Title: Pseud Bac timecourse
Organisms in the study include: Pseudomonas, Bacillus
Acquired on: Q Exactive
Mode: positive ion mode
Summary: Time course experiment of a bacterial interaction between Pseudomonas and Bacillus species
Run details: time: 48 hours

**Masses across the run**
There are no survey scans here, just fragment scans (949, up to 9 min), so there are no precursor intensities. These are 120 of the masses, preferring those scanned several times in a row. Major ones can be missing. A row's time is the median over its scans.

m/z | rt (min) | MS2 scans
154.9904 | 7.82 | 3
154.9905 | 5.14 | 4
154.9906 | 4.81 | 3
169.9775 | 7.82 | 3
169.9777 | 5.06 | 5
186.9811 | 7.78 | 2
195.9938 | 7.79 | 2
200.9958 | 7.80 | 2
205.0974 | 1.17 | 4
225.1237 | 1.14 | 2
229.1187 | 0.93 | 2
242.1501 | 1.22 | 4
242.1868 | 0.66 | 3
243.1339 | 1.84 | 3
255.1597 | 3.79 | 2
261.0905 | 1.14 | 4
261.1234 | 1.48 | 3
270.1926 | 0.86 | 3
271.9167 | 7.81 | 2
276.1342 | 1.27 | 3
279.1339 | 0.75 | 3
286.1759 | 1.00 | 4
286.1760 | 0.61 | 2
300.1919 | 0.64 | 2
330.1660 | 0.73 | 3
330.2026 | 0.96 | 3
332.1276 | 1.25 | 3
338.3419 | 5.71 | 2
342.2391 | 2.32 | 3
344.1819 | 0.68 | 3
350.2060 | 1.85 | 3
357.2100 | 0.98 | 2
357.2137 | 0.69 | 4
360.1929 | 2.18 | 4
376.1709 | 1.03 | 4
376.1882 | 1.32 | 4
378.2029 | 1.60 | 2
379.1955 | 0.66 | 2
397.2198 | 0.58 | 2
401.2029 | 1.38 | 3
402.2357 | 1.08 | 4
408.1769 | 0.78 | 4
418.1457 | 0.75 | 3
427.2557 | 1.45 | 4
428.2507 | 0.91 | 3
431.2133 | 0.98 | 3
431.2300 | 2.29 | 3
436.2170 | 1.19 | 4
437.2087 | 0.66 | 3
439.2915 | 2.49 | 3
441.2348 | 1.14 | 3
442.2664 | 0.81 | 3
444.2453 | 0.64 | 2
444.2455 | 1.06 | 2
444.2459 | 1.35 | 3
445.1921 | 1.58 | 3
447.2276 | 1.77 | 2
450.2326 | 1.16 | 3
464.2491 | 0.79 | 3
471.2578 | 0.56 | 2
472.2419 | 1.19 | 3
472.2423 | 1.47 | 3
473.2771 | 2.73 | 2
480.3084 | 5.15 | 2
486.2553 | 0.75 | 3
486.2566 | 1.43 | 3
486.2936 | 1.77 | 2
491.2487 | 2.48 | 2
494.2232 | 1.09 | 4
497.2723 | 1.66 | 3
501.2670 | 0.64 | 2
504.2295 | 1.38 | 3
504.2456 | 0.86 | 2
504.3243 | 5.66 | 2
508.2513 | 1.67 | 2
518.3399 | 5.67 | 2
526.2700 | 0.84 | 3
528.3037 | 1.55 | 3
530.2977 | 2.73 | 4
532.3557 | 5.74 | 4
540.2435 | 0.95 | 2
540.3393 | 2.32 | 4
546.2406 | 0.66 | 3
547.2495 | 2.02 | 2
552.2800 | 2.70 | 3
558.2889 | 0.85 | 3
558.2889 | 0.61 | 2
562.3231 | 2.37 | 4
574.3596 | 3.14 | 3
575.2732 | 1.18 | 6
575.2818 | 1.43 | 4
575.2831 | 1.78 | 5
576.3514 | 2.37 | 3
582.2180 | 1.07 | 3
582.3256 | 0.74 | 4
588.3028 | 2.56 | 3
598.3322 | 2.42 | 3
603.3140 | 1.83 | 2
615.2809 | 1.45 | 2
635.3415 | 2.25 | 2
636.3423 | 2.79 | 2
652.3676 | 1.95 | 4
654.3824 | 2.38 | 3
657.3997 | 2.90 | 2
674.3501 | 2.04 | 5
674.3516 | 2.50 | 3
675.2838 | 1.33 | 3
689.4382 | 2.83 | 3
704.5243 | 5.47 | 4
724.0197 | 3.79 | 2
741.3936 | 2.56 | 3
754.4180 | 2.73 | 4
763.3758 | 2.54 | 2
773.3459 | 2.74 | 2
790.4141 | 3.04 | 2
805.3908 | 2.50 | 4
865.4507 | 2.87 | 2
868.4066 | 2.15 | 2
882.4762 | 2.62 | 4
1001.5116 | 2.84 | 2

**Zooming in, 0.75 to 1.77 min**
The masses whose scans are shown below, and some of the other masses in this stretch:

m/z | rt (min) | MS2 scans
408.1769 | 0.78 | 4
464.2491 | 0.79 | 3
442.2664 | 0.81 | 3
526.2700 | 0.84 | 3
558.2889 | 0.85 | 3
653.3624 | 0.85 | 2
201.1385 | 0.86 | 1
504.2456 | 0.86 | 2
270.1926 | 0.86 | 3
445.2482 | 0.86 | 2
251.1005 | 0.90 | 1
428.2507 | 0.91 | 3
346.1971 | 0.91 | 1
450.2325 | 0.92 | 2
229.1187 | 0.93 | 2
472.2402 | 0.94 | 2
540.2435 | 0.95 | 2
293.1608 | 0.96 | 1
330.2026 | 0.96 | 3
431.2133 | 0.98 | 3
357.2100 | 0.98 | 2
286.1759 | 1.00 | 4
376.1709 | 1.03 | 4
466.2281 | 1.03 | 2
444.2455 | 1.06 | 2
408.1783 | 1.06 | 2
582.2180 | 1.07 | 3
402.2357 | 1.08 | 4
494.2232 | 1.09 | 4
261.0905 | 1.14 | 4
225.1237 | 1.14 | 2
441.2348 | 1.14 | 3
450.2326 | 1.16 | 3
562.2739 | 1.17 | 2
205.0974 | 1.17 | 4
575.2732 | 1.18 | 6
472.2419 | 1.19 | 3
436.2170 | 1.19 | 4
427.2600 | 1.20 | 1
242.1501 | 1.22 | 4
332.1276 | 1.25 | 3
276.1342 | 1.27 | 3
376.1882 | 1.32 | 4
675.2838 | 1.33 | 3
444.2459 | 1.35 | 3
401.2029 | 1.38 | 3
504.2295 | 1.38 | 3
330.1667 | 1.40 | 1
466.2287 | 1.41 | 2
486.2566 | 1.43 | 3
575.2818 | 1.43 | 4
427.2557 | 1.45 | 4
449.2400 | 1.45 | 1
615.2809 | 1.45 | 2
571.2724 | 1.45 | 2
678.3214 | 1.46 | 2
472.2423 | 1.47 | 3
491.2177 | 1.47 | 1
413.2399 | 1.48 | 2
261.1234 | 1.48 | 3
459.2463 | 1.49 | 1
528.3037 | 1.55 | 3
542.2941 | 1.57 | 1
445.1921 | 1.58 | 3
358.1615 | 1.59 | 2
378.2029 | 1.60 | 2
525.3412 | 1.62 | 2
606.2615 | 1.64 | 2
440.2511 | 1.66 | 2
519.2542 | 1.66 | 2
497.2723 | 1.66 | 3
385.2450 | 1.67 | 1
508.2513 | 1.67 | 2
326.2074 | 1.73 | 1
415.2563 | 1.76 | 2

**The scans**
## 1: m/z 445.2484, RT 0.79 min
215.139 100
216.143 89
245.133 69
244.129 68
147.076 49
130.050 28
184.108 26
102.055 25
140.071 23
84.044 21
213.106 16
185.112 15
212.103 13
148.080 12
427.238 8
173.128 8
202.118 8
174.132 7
Best ion formula, uncertain: C19H34N5O7+. The selected precursor is its M+1 isotope peak.

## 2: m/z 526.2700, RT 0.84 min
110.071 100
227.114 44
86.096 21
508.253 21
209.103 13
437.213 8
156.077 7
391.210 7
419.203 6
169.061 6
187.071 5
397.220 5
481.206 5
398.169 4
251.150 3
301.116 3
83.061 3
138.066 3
By mass alone: 169.061 C7H9N2O3+, 110.071 C5H8N3+, 86.096 C5H12N+. Possible markers: 110.071 (histidine immonium), 86.096 (leucine or isoleucine immonium).

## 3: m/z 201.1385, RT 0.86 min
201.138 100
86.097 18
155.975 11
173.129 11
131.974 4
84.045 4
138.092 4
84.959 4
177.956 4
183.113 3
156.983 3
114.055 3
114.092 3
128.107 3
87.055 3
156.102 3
No annotation.

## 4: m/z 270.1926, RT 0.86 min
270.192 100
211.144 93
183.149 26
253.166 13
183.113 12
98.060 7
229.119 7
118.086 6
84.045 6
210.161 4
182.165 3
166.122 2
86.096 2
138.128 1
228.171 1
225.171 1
[M+H]+ of C12H23N5O2; a weak lead is cyclo(L-Leu-Arg), CC(C)CC1NC(=O)C(CCCNC(=N)N)NC1=O or something close to it.
Ranked candidates for C12H23N5O2 [M+H]+:
- cyclo(L-Leu-Arg), CC(C)CC1NC(=O)C(CCCNC(=N)N)NC1=O, p=0.36
- CCC(C)C1NC(=O)C(CCCNC(=N)N)NC1=O (in silico), p=0.08
- not listed, p=0.56
Assigned peaks:
- 84.045 = C4H6NO+ loss of C8H18N4O
- 98.060 = C5H8NO+ loss of C7H16N4O
- 118.086 = C5H12NO2+ loss of C7H12N4
- 183.113 = C9H15N2O2+ loss of C3H9N3
- 183.149 = C10H19N2O+ loss of C2H5N3O
- 210.161 = C11H20N3O+ loss of CH4N2O
- 211.144 = C11H19N2O2+ loss of CH5N3
- 253.166 = C12H21N4O2+ loss of NH3
- 270.192 = C12H24N5O2+ precursor

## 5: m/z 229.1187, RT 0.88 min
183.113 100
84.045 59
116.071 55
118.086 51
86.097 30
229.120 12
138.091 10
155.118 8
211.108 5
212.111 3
Level 3: C10H16N2O4 | [M+H]+ | Pyroglutamylvaline or isomer | CC(C)C(NC(=O)C1CCC(=O)N1)C(=O)O.
Assigned peaks:
- 84.045 = C4H6NO+ loss of C6H11NO3
- 86.097 = C5H12N+ loss of C5H5NO4
- 116.071 = C5H10NO2+ loss of C5H7NO2
- 118.086 = C5H12NO2+ loss of C5H5NO2
- 138.091 = C8H12NO+ loss of C2H5NO3
- 155.118 = C8H15N2O+ loss of C2H2O3
- 183.113 = C9H15N2O2+ loss of CH2O2
- 211.108 = C10H15N2O3+ loss of H2O
- 229.120 = C10H17N2O4+ precursor

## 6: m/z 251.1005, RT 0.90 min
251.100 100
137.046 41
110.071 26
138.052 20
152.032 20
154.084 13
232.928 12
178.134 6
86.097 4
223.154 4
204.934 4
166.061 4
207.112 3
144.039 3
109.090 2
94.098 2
Elutes with scan 5, and together they fit one molecule, C10H16N2O4, as [M+H]+ there and [M+Na]+ here. So this ion is probably C10H16N2NaO4+.

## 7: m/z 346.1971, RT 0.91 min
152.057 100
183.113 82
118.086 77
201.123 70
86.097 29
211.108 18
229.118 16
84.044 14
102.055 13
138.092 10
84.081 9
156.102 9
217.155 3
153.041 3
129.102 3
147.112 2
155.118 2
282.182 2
The ion is C15H28N3O6+.
Assigned peaks:
- 84.044 = C4H6NO+
- 84.081 = C5H10N+
- 86.097 = C5H12N+
- 102.055 = C4H8NO2+
- 118.086 = C5H12NO2+
- 138.092 = C8H12NO+
- 156.102 = C8H14NO2+ loss of C7H14N2O4
- 183.113 = C9H15N2O2+ loss of C6H13NO4
- 201.123 = C9H17N2O3+ loss of C6H11NO3
- 211.108 = C10H15N2O3+ loss of C5H13NO3
- 229.118 = C10H17N2O4+ loss of C5H11NO2

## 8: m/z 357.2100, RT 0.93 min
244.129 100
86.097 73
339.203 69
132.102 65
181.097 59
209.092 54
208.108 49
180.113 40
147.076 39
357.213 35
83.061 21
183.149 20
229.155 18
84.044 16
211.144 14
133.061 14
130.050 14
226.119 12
By mass alone: 147.076 C5H11N2O3+, 130.050 C5H8NO3+, 86.097 C5H12N+, 84.044 C4H6NO+, 83.061 C4H7N2+. Possible markers: 86.097 (leucine or isoleucine immonium), 84.044 (glutamate or glutamine fragment).

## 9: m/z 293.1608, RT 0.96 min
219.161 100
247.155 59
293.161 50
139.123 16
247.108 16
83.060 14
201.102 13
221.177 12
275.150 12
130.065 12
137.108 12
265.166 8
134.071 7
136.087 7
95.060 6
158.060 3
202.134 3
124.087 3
The ion is C14H21N4O3+. Likely class: Carboxylic acids and derivatives. A better scan would help confirm this.
Assigned peaks:
- 83.060 = C4H7N2+
- 95.060 = C5H7N2+ loss of C9H14N2O3
- 130.065 = C9H8N+ loss of C5H13N3O3
- 134.071 = C7H8N3+ loss of C7H13NO3
- 136.087 = C7H10N3+ loss of C7H11NO3
- 137.108 = C8H13N2+ loss of C6H8N2O3
- 139.123 = C8H15N2+ loss of C6H6N2O3
- 201.102 = C12H13N2O+ loss of C2H8N2O2
- 219.161 = C12H19N4+ loss of C2H2O3
- 221.177 = C12H21N4+ loss of C2O3
- 247.108 = C13H15N2O3+ loss of CH6N2
- 247.155 = C13H19N4O+ loss of CH2O2
- 265.166 = C13H21N4O2+ loss of CO
- 275.150 = C14H19N4O2+ loss of H2O
- 293.161 = C14H21N4O3+ precursor

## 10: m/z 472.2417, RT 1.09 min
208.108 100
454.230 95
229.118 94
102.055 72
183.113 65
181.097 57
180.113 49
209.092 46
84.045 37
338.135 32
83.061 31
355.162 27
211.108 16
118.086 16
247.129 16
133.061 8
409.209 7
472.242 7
Likely formula C20H33N5O8 ([M+H]+, ion C20H34N5O8+).
Ranked candidates for C20H33N5O8 [M+H]+:
- CC(C)C(NC(=O)C(CCC(=O)O)NC(=O)C1CCCN1C(=O)C(N)CCC(N)=O)C(=O)O (in silico), p=0.13
- CC(C)C(NC(=O)C(CCC(=O)O)NC(=O)C(CCC(N)=O)NC(=O)C1CCCN1)C(=O)O (in silico), p=0.03
- not listed, p=0.84
Assigned peaks:
- 83.061 = C4H7N2+
- 84.045 = C4H6NO+
- 102.055 = C4H8NO2+
- 118.086 = C5H12NO2+
- 133.061 = C4H9N2O3+
- 180.113 = C9H14N3O+
- 181.097 = C9H13N2O2+
- 183.113 = C9H15N2O2+
- 208.108 = C10H14N3O2+
- 209.092 = C10H13N2O3+
- 211.108 = C10H15N2O3+
- 229.118 = C10H17N2O4+
- 247.129 = C10H19N2O5+
- 338.135 = C15H20N3O6+ loss of C5H14N2O2
- 355.162 = C15H23N4O6+ loss of C5H11NO2
- 409.209 = C19H29N4O6+ loss of CH5NO2
- 454.230 = C20H32N5O7+ loss of H2O
- 472.242 = C20H34N5O8+ precursor

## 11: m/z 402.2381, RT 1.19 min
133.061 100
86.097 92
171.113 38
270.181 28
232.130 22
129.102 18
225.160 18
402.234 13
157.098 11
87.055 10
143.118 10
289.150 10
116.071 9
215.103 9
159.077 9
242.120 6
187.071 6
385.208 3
Likely formula C17H31N5O6 ([M+H]+, ion C17H32N5O6+). Likely class: Polypeptides.
Ranked candidates for C17H31N5O6 [M+H]+:
- CCC(C)C(N)C(=O)NCC(=O)NC(C(=O)NC(CC(N)=O)C(=O)O)C(C)C (in silico), p=0.07
- CC(C)CC(N)C(=O)NCC(=O)NC(C(=O)NC(CC(N)=O)C(=O)O)C(C)C (in silico), p=0.05
- not listed, p=0.88
Assigned peaks:
- 86.097 = C5H12N+
- 87.055 = C3H7N2O+
- 116.071 = C5H10NO2+
- 129.102 = C6H13N2O+
- 133.061 = C4H9N2O3+
- 143.118 = C7H15N2O+
- 157.098 = C7H13N2O2+
- 159.077 = C6H11N2O3+
- 171.113 = C8H15N2O2+
- 187.071 = C7H11N2O4+
- 215.103 = C9H15N2O4+ loss of C8H17N3O2
- 225.160 = C12H21N2O2+ loss of C5H11N3O4
- 232.130 = C9H18N3O4+ loss of C8H14N2O2
- 270.181 = C13H24N3O3+ loss of C4H8N2O3
- 289.150 = C11H21N4O5+ loss of C6H11NO
- 402.234 = C17H32N5O6+ precursor

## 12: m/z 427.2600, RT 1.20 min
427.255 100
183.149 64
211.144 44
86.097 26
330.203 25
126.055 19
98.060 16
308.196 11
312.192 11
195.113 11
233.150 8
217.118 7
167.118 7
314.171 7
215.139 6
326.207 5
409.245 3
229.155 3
By mass alone: 167.118 C9H15N2O+, 98.060 C5H8NO+, 86.097 C5H12N+. Possible markers: 86.097 (leucine or isoleucine immonium).

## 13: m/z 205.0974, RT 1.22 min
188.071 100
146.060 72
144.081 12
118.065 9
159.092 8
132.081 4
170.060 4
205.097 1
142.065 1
Level 2: Tryptophan | C11H12N2O2 | [M+H]+ | NC(Cc1c[nH]c2ccccc12)C(=O)O Alternative with the same formula: O=C(O)CNCc1c[nH]c2ccccc12.
Assigned peaks:
- 118.065 = C8H8N+ loss of C3H5NO2
- 132.081 = C9H10N+ loss of C2H3NO2
- 142.065 = C10H8N+ loss of CH5NO2
- 144.081 = C10H10N+ loss of CH3NO2
- 146.060 = C9H8NO+ loss of C2H5NO
- 159.092 = C10H11N2+ loss of CH2O2
- 170.060 = C11H8NO+ loss of H2O + NH3
- 188.071 = C11H10NO2+ loss of NH3
- 205.097 = C11H13N2O2+ precursor

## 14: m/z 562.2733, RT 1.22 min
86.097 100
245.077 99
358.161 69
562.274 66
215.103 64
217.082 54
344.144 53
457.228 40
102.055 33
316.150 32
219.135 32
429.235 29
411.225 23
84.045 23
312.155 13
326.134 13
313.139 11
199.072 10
Likely formula C23H39N5O11 ([M+H]+, ion C23H40N5O11+).
Assigned peaks:
- 84.045 = C4H6NO+
- 86.097 = C5H12N+
- 102.055 = C4H8NO2+
- 199.072 = C8H11N2O4+
- 215.103 = C9H15N2O4+
- 217.082 = C8H13N2O5+
- 219.135 = C9H19N2O4+
- 245.077 = C9H13N2O6+
- 312.155 = C14H22N3O5+
- 313.139 = C14H21N2O6+
- 316.150 = C13H22N3O6+
- 326.134 = C14H20N3O6+
- 344.144 = C14H22N3O7+
- 358.161 = C15H24N3O7+
- 457.228 = C20H33N4O8+ loss of C3H7NO3
- 562.274 = C23H40N5O11+ precursor

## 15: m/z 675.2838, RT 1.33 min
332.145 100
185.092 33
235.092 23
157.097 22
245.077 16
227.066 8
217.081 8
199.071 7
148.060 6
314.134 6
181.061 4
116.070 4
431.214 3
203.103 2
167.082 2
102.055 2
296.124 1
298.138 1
Likely formula C27H42N6O14 ([M+H]+, ion C27H43N6O14+). Likely class: Polypeptides.
Assigned peaks:
- 148.060 = C5H10NO4+
- 157.097 = C7H13N2O2+
- 181.061 = C8H9N2O3+
- 185.092 = C8H13N2O3+
- 199.071 = C8H11N2O4+
- 217.081 = C8H13N2O5+
- 227.066 = C9H11N2O5+
- 235.092 = C8H15N2O6+
- 245.077 = C9H13N2O6+
- 314.134 = C13H20N3O6+

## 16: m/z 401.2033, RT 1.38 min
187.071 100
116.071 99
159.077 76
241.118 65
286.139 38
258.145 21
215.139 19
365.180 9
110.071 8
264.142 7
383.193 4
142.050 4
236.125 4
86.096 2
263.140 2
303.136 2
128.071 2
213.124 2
Likely formula C17H28N4O7 ([M+H]+, ion C17H29N4O7+).
Assigned peaks:
- 110.071 = C5H8N3+
- 116.071 = C5H10NO2+
- 159.077 = C6H11N2O3+
- 187.071 = C7H11N2O4+
- 215.139 = C10H19N2O3+ loss of C7H10N2O4
- 241.118 = C11H17N2O4+ loss of C6H12N2O3
- 258.145 = C11H20N3O4+ loss of C6H9NO3
- 286.139 = C12H20N3O5+ loss of C5H9NO2
- 383.193 = C17H27N4O6+ loss of H2O

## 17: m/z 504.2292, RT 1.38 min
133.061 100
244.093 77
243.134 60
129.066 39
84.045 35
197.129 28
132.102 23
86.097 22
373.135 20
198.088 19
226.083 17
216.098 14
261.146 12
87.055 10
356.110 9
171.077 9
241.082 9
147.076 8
Likely formula C20H33N5O10 ([M+H]+, ion C20H34N5O10+).
Assigned peaks:
- 84.045 = C4H6NO+
- 86.097 = C5H12N+
- 87.055 = C3H7N2O+
- 129.066 = C5H9N2O2+
- 132.102 = C6H14NO2+
- 133.061 = C4H9N2O3+
- 147.076 = C5H11N2O3+
- 171.077 = C7H11N2O3+
- 197.129 = C10H17N2O2+
- 198.088 = C8H12N3O3+
- 216.098 = C8H14N3O4+
- 226.083 = C9H12N3O4+
- 241.082 = C10H13N2O5+
- 243.134 = C11H19N2O4+
- 244.093 = C9H14N3O5+
- 261.146 = C14H19N3O2+•
- 356.110 = C14H18N3O8+ loss of C6H16N2O2
- 373.135 = C14H21N4O8+ loss of C6H13NO2

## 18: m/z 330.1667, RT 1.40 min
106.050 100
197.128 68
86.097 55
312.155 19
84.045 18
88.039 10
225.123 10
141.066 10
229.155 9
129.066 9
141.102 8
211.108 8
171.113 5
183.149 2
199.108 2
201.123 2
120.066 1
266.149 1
The ion is C14H24N3O6+. Likely class: Carboxylic acids and derivatives.
Ranked candidates:
- Glu-Leu-Ser, CC(C)CC(NC(=O)C(N)CCC(=O)O)C(=O)NC(CO)C(=O)O as [M+H-H2O]+, p=0.12
- CC(C)CC(NC(=O)C1CCC(=O)N1)C(=O)NC(CO)C(=O)O as [M+H]+ (in silico), p=0.07
- Glu-Ile-Ser, CCC(C)C(NC(=O)C(N)CCC(=O)O)C(=O)NC(CO)C(=O)O as [M+H-H2O]+, p=0.04
- not listed, p=0.77
Assigned peaks:
- 84.045 = C4H6NO+
- 86.097 = C5H12N+
- 88.039 = C3H6NO2+
- 106.050 = C3H8NO3+
- 129.066 = C5H9N2O2+
- 141.066 = C6H9N2O2+ loss of C8H15NO4
- 141.102 = C7H13N2O+ loss of C7H11NO5
- 171.113 = C8H15N2O2+ loss of C6H9NO4
- 197.128 = C10H17N2O2+ loss of C4H7NO4
- 211.108 = C10H15N2O3+ loss of C4H9NO3
- 225.123 = C11H17N2O3+ loss of C3H7NO3
- 229.155 = C11H21N2O3+ loss of C3H3NO3
- 312.155 = C14H22N3O5+ loss of H2O

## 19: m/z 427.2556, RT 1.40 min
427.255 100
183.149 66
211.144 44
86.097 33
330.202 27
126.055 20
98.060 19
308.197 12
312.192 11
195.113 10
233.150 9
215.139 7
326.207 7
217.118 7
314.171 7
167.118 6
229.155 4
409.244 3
Likely formula C20H34N4O6 ([M+H]+, ion C20H35N4O6+).
Ranked candidates for C20H34N4O6 [M+H]+:
- CC(C)CC(NC(=O)C1CCCN1C(=O)C1CCCN1)C(=O)NC(C(=O)O)C(C)O (in silico), p=0.10
- CCC(C)C(NC(=O)C1CCCN1C(=O)C1CCCN1)C(=O)NC(C(=O)O)C(C)O (in silico), p=0.06
- not listed, p=0.84
Assigned peaks:
- 86.097 = C5H12N+
- 98.060 = C5H8NO+
- 126.055 = C6H8NO2+
- 167.118 = C9H15N2O+
- 183.149 = C10H19N2O+
- 195.113 = C10H15N2O2+
- 211.144 = C11H19N2O2+
- 215.139 = C10H19N2O3+
- 217.118 = C9H17N2O4+
- 229.155 = C11H21N2O3+ loss of C9H14N2O3
- 233.150 = C10H21N2O4+ loss of C10H14N2O2
- 308.197 = C16H26N3O3+ loss of C4H9NO3
- 312.192 = C15H26N3O4+ loss of C5H9NO2
- 314.171 = C14H24N3O5+ loss of C6H11NO
- 326.207 = C16H28N3O4+ loss of C4H7NO2
- 330.202 = C15H28N3O5+ loss of C5H7NO
- 409.244 = C20H33N4O5+ loss of H2O
- 427.255 = C20H35N4O6+ precursor

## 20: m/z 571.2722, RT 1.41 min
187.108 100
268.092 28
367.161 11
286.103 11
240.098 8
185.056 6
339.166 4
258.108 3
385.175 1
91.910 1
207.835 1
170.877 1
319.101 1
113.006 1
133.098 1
Likely formula C24H38N6O10 ([M+H]+, ion C24H39N6O10+).
Assigned peaks:
- 185.056 = C7H9N2O4+
- 187.108 = C8H15N2O3+
- 240.098 = C10H14N3O4+
- 268.092 = C11H14N3O5+
- 286.103 = C11H16N3O6+

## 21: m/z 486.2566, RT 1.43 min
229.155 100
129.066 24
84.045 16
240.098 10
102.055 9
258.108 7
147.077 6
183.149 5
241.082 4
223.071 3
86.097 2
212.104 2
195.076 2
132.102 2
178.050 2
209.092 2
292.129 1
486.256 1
The ion is C21H36N5O8+.
Assigned peaks:
- 84.045 = C4H6NO+
- 102.055 = C4H8NO2+
- 129.066 = C5H9N2O2+
- 147.077 = C5H11N2O3+
- 183.149 = C10H19N2O+
- 229.155 = C11H21N2O3+
- 240.098 = C10H14N3O4+
- 258.108 = C10H16N3O5+
- 486.256 = C21H36N5O8+ precursor

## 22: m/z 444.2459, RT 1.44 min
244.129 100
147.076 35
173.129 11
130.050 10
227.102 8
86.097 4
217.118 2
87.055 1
Likely formula C19H33N5O7 ([M+H]+, ion C19H34N5O7+).
Ranked candidates for C19H33N5O7 [M+H]+:
- CCC(C)C(NC(=O)C(N)CO)C(=O)N1CCCC1C(=O)NC(CCC(N)=O)C(=O)O (in silico), p=0.13
- CC(C)CC(NC(=O)C(N)CO)C(=O)N1CCCC1C(=O)NC(CCC(N)=O)C(=O)O (in silico), p=0.06
- not listed, p=0.81
Assigned peaks:
- 130.050 = C5H8NO3+
- 147.076 = C5H11N2O3+
- 173.129 = C8H17N2O2+
- 227.102 = C10H15N2O4+
- 244.129 = C10H18N3O4+

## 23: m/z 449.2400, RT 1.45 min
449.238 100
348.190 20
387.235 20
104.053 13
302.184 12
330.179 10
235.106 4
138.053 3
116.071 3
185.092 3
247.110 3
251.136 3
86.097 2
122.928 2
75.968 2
Likely formula C20H34N4O6 ([M+Na]+, ion C20H34N4NaO6+).
Assigned peaks:
- 86.097 = C5H12N+
- 116.071 = C5H10NO2+
- 138.053 = C5H9NNaO2+
- 185.092 = C8H13N2O3+
- 235.106 = C10H16N2NaO3+
- 302.184 = C15H25N3NaO2+ loss of C5H9NO4
- 330.179 = C16H25N3NaO3+ loss of C4H9NO3
- 387.235 = C19H32N4NaO3+ loss of CH2O3
- 449.238 = C20H34N4NaO6+ precursor

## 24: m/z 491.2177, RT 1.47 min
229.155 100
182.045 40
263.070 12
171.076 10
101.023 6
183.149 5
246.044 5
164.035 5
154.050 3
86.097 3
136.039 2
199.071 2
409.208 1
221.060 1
The ion is C20H35N4O8S+. Likely class: Polypeptides.
Assigned peaks:
- 101.023 = C4H5O3+
- 164.035 = C8H6NO3+
- 171.076 = C7H11N2O3+
- 182.045 = C8H8NO4+
- 183.149 = C10H19N2O+
- 229.155 = C11H21N2O3+
- 246.044 = C9H12NO5S+

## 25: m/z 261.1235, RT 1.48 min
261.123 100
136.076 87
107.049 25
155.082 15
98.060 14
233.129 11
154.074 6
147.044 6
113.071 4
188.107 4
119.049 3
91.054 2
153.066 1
[M+H]+ of cyclo(tyrosyl-prolyl) (C14H16N2O3); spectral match. O=C1C(Cc2ccc(O)cc2)N=C(O)C2CCCN12 Regioisomers cannot be ruled out by MS2.
Assigned peaks:
- 98.060 = C5H8NO+ loss of C9H9NO2
- 107.049 = C7H7O+ hydroxybenzyl
- 113.071 = C5H9N2O+ loss of C9H8O2
- 119.049 = C8H7O+ loss of C6H10N2O2
- 136.076 = C8H10NO+ tyrosine immonium
- 147.044 = C9H7O2+ loss of C5H10N2O
- 155.082 = C7H11N2O2+ from *C1N=C(O)C2CCCN2C1=O
- 188.107 = C12H14NO+ loss of C2H3NO2
- 233.129 = C13H17N2O2+ loss of CO
- 261.123 = C14H17N2O3+ precursor

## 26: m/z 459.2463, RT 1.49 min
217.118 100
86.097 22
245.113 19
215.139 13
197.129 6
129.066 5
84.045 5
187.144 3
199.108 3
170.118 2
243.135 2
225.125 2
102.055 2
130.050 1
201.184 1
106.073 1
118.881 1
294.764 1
Best ion formula, uncertain: C20H35N4O8+. This ion alone may not settle the call.
Assigned peaks:
- 84.045 = C4H6NO+
- 86.097 = C5H12N+
- 129.066 = C5H9N2O2+
- 197.129 = C10H17N2O2+
- 215.139 = C10H19N2O3+
- 217.118 = C9H17N2O4+
- 245.113 = C10H17N2O5+

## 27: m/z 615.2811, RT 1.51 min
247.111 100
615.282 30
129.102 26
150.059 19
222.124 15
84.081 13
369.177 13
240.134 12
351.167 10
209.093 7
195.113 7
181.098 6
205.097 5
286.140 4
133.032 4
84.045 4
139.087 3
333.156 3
Likely formula C26H42N6O9S ([M+H]+, ion C26H43N6O9S+). Likely class: Polypeptides.
Ranked candidates for C26H42N6O9S [M+H]+:
- CSCCC(NC(=O)C1CCCN1C(=O)C(CCC(=O)O)NC(=O)C(CCCCN)NC(=O)C1CCC(=O)N1)C(=O)O (in silico), p=0.23
- not listed, p=0.77
Assigned peaks:
- 84.081 = C5H10N+
- 129.102 = C6H13N2O+
- 150.059 = C5H12NO2S+
- 181.098 = C9H13N2O2+
- 195.113 = C10H15N2O2+
- 205.097 = C11H13N2O2+
- 209.093 = C10H13N2O3+
- 222.124 = C11H16N3O2+
- 240.134 = C11H18N3O3+
- 351.167 = C16H23N4O5+
- 369.177 = C16H25N4O6+
- 615.282 = C26H43N6O9S+ precursor

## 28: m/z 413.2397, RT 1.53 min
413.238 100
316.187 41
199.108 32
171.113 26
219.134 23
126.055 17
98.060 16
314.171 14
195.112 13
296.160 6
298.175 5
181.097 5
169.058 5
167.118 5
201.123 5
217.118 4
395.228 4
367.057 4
Likely formula C19H32N4O6 ([M+H]+, ion C19H33N4O6+).
Ranked candidates for C19H32N4O6 [M+H]+:
- CC(C)C(NC(=O)C(NC(=O)C1CCCN1C(=O)C1CCCN1)C(C)O)C(=O)O (in silico), p=0.20
- not listed, p=0.80
Assigned peaks:
- 98.060 = C5H8NO+
- 126.055 = C6H8NO2+
- 167.118 = C9H15N2O+
- 171.113 = C8H15N2O2+
- 181.097 = C9H13N2O2+
- 195.112 = C10H15N2O2+
- 199.108 = C9H15N2O3+
- 201.123 = C9H17N2O3+
- 217.118 = C9H17N2O4+ loss of C10H16N2O2
- 219.134 = C9H19N2O4+ loss of C10H14N2O2
- 296.160 = C14H22N3O4+ loss of C5H11NO2
- 298.175 = C14H24N3O4+ loss of C5H9NO2
- 314.171 = C14H24N3O5+ loss of C5H9NO
- 316.187 = C14H26N3O5+ loss of C5H7NO
- 395.228 = C19H31N4O5+ loss of H2O
- 413.238 = C19H33N4O6+ precursor

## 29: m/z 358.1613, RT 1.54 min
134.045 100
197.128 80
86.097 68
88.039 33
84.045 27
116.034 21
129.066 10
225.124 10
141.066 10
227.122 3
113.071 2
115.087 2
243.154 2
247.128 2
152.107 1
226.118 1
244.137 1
Likely formula C15H23N3O7 ([M+H]+, ion C15H24N3O7+).
Ranked candidates:
- CC(C)CC(NC(=O)C1CCC(=O)N1)C(=O)NC(CC(=O)O)C(=O)O as [M+H]+ (in silico), p=0.16
- Glu-Leu-Asp, CC(C)CC(NC(=O)C(N)CCC(=O)O)C(=O)NC(CC(=O)O)C(=O)O as [M+H-H2O]+, p=0.04
- not listed, p=0.80
Assigned peaks:
- 84.045 = C4H6NO+
- 86.097 = C5H12N+
- 88.039 = C3H6NO2+
- 116.034 = C4H6NO3+
- 129.066 = C5H9N2O2+
- 134.045 = C4H8NO4+
- 141.066 = C6H9N2O2+
- 197.128 = C10H17N2O2+ loss of C5H7NO5
- 225.124 = C11H17N2O3+ loss of C4H7NO4

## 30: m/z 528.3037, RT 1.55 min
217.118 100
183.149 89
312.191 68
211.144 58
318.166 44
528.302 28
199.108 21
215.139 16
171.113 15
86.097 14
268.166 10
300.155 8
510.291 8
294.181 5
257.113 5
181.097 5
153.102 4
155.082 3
Likely formula C24H41N5O8 ([M+H]+, ion C24H42N5O8+).
Ranked candidates for C24H41N5O8 [M+H]+:
- CC(C)CC(NC(=O)C1CCCN1)C(=O)NC(C(=O)N1CCCC1C(=O)NC(C(=O)O)C(C)O)C(C)O (in silico), p=0.13
- CCC(C)C(NC(=O)C1CCCN1)C(=O)NC(C(=O)N1CCCC1C(=O)NC(C(=O)O)C(C)O)C(C)O (in silico), p=0.05
- not listed, p=0.82
Assigned peaks:
- 86.097 = C5H12N+
- 171.113 = C8H15N2O2+
- 181.097 = C9H13N2O2+
- 183.149 = C10H19N2O+
- 199.108 = C9H15N2O3+
- 211.144 = C11H19N2O2+
- 215.139 = C10H19N2O3+
- 217.118 = C9H17N2O4+
- 257.113 = C11H17N2O5+
- 268.166 = C13H22N3O3+
- 294.181 = C15H24N3O3+
- 300.155 = C13H22N3O5+
- 312.191 = C15H26N3O4+
- 318.166 = C13H24N3O6+
- 510.291 = C24H40N5O7+ loss of H2O
- 528.302 = C24H42N5O8+ precursor

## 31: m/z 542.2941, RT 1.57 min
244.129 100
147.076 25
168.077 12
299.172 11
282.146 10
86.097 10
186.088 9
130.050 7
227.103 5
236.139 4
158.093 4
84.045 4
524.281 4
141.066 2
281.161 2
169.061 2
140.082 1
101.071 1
Likely formula C23H39N7O8 ([M+H]+, ion C23H40N7O8+). Likely class: Polypeptides.
Ranked candidates for C23H39N7O8 [M+H]+:
- CC(C)CC(NC(=O)CNC(=O)C(N)CCC(N)=O)C(=O)N1CCCC1C(=O)NC(CCC(N)=O)C(=O)O (in silico), p=0.10
- CCC(C)C(NC(=O)CNC(=O)C(N)CCC(N)=O)C(=O)N1CCCC1C(=O)NC(CCC(N)=O)C(=O)O (in silico), p=0.03
- not listed, p=0.87
Assigned peaks:
- 86.097 = C5H12N+
- 130.050 = C5H8NO3+
- 147.076 = C5H11N2O3+
- 168.077 = C7H10N3O2+
- 186.088 = C7H12N3O3+
- 236.139 = C12H18N3O2+
- 299.172 = C13H23N4O4+

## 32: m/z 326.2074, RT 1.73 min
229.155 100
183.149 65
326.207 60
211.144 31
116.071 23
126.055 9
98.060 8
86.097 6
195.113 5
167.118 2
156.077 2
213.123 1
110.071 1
Likely formula C16H27N3O4 ([M+H]+, ion C16H28N3O4+). Likely class: Polypeptides.
Ranked candidates for C16H27N3O4 [M+H]+:
- Pro-Ile-Pro, CCC(C)C(NC(=O)C1CCCN1)C(=O)N1CCCC1C(=O)O, p=0.20
- Pro-Pro-Ile, CCC(C)C(NC(=O)C1CCCN1C(=O)C1CCCN1)C(=O)O, p=0.11
- Pro-Leu-Pro, CC(C)CC(NC(=O)C1CCCN1)C(=O)N1CCCC1C(=O)O, p=0.08
- Pro-Pro-Leu, CC(C)CC(NC(=O)C1CCCN1C(=O)C1CCCN1)C(=O)O, p=0.05
- not listed, p=0.56
Assigned peaks:
- 86.097 = C5H12N+
- 98.060 = C5H8NO+
- 116.071 = C5H10NO2+
- 126.055 = C6H8NO2+
- 183.149 = C10H19N2O+ loss of C6H9NO3
- 195.113 = C10H15N2O2+ loss of C6H13NO2
- 211.144 = C11H19N2O2+ loss of C5H9NO2
- 229.155 = C11H21N2O3+ loss of C5H7NO
- 326.207 = C16H28N3O4+ precursor

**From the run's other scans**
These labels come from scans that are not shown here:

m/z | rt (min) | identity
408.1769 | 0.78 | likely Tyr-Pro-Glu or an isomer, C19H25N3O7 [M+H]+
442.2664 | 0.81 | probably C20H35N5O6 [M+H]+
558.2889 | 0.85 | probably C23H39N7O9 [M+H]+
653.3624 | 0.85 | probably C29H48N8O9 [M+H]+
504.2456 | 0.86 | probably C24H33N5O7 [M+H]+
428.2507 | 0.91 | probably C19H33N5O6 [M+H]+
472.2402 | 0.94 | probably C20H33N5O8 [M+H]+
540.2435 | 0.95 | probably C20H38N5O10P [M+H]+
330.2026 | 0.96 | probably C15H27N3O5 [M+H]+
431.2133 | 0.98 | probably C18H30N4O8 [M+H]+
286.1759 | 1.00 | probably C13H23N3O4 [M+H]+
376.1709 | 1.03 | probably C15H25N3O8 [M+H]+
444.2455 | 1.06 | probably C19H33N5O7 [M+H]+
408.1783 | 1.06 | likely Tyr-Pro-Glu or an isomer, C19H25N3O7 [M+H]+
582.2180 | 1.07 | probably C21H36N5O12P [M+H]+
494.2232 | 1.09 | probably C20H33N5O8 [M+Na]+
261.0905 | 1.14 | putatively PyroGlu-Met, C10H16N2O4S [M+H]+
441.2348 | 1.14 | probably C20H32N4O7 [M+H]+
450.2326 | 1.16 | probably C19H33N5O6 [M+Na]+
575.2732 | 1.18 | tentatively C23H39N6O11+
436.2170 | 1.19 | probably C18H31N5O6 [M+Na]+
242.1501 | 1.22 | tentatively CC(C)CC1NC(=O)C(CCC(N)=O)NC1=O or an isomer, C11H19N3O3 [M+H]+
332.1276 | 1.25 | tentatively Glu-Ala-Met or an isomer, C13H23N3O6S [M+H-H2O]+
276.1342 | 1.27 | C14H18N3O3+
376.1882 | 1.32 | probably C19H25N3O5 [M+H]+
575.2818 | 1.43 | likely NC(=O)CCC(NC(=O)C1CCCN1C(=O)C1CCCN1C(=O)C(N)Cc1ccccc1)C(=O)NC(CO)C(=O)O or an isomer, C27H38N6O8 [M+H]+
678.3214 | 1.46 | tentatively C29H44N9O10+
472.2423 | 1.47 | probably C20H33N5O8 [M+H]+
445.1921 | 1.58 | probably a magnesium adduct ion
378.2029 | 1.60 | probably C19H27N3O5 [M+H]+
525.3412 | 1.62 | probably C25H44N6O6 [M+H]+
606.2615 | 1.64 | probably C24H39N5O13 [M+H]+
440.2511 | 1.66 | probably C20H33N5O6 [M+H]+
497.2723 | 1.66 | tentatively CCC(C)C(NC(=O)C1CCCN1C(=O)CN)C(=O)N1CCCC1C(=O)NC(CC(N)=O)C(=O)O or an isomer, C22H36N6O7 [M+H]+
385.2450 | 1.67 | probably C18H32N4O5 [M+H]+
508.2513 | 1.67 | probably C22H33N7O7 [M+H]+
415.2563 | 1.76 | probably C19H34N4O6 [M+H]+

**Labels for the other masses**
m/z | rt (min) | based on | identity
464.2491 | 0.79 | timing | probably [M+Na]+ of the molecule that gives 442.2664 (C20H35N5O6)
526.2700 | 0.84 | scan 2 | unknown
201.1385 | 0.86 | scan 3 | unknown
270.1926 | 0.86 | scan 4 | tentatively cyclo(L-Leu-Arg) or an isomer, C12H23N5O2 [M+H]+
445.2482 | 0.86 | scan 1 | perhaps an isotope peak of C19H34N5O7+
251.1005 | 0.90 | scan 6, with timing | probably [M+Na]+ of the molecule that gives 229.1187 (tentatively Pyroglutamylvaline or an isomer)
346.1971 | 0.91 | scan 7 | C15H28N3O6+
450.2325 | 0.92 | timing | probably [M+Na]+ of the molecule that gives 428.2507 (C19H33N5O6)
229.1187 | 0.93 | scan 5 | tentatively Pyroglutamylvaline or an isomer, C10H16N2O4 [M+H]+
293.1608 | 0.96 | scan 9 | probably C14H21N4O3+
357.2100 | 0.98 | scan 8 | unknown
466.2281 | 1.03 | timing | probably [M+Na]+ of the molecule that gives 444.2455 (C19H33N5O7)
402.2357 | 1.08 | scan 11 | probably C17H31N5O6 [M+H]+
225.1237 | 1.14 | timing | probably [M+H-NH3]+ of the molecule that gives 242.1501 (tentatively CC(C)CC1NC(=O)C(CCC(N)=O)NC1=O or an isomer)
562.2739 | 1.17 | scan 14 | probably C23H39N5O11 [M+H]+
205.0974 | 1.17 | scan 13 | putatively Tryptophan or an isomer, C11H12N2O2 [M+H]+
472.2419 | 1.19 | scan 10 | probably C20H33N5O8 [M+H]+
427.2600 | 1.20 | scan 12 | unknown
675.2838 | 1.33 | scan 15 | probably C27H42N6O14 [M+H]+
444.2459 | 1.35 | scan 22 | probably C19H33N5O7 [M+H]+
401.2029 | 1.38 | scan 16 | probably C17H28N4O7 [M+H]+
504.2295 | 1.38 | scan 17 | probably C20H33N5O10 [M+H]+
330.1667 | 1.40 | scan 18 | C14H24N3O6+
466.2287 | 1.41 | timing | probably [M+Na]+ of the molecule that gives 444.2459 (C19H33N5O7)
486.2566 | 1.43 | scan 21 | C21H36N5O8+
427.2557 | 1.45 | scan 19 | probably C20H34N4O6 [M+H]+
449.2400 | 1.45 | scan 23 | probably C20H34N4O6 [M+Na]+
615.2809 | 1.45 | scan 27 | probably C26H42N6O9S [M+H]+
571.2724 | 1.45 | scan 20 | probably C24H38N6O10 [M+H]+
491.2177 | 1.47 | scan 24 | C20H35N4O8S+
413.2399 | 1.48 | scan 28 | probably C19H32N4O6 [M+H]+
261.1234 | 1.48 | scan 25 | putatively cyclo(tyrosyl-prolyl), C14H16N2O3 [M+H]+
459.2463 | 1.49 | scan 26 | tentatively C20H35N4O8+
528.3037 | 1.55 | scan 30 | probably C24H41N5O8 [M+H]+
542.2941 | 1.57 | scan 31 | probably C23H39N7O8 [M+H]+
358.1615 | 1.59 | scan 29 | probably C15H23N3O7 [M+H]+
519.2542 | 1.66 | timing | probably [M+Na]+ of the molecule that gives 497.2723 (C22H36N6O7)
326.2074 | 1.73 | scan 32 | probably C16H27N3O4 [M+H]+

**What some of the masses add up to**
- At 0.81 min, 2 masses probably come from one molecule, C20H35N5O6: 442.2664 [M+H]+ and 464.2491 [M+Na]+.
- At 0.91 min, 2 masses probably come from one molecule, C19H33N5O6: 428.2507 [M+H]+ and 450.2325 [M+Na]+.
- At 0.93 min, 2 masses probably come from one molecule, tentatively Pyroglutamylvaline or an isomer (C10H16N2O4): 229.1187 [M+H]+ and 251.1005 [M+Na]+.
- At 1.06 min, 2 masses probably come from one molecule, C19H33N5O7: 444.2455 [M+H]+ and 466.2281 [M+Na]+.
- At 1.22 min, 2 masses probably come from one molecule, tentatively CC(C)CC1NC(=O)C(CCC(N)=O)NC1=O or an isomer (C11H19N3O3): 242.1501 [M+H]+ and 225.1237 [M+H-NH3]+.
- At 1.35 min, 2 masses probably come from one molecule, C19H33N5O7: 444.2459 [M+H]+ and 466.2287 [M+Na]+.
- At 1.66 min, 2 masses probably come from one molecule, tentatively CCC(C)C(NC(=O)C1CCCN1C(=O)CN)C(=O)N1CCCC1C(=O)NC(CC(N)=O)C(=O)O or an isomer (C22H36N6O7): 497.2723 [M+H]+ and 519.2542 [M+Na]+.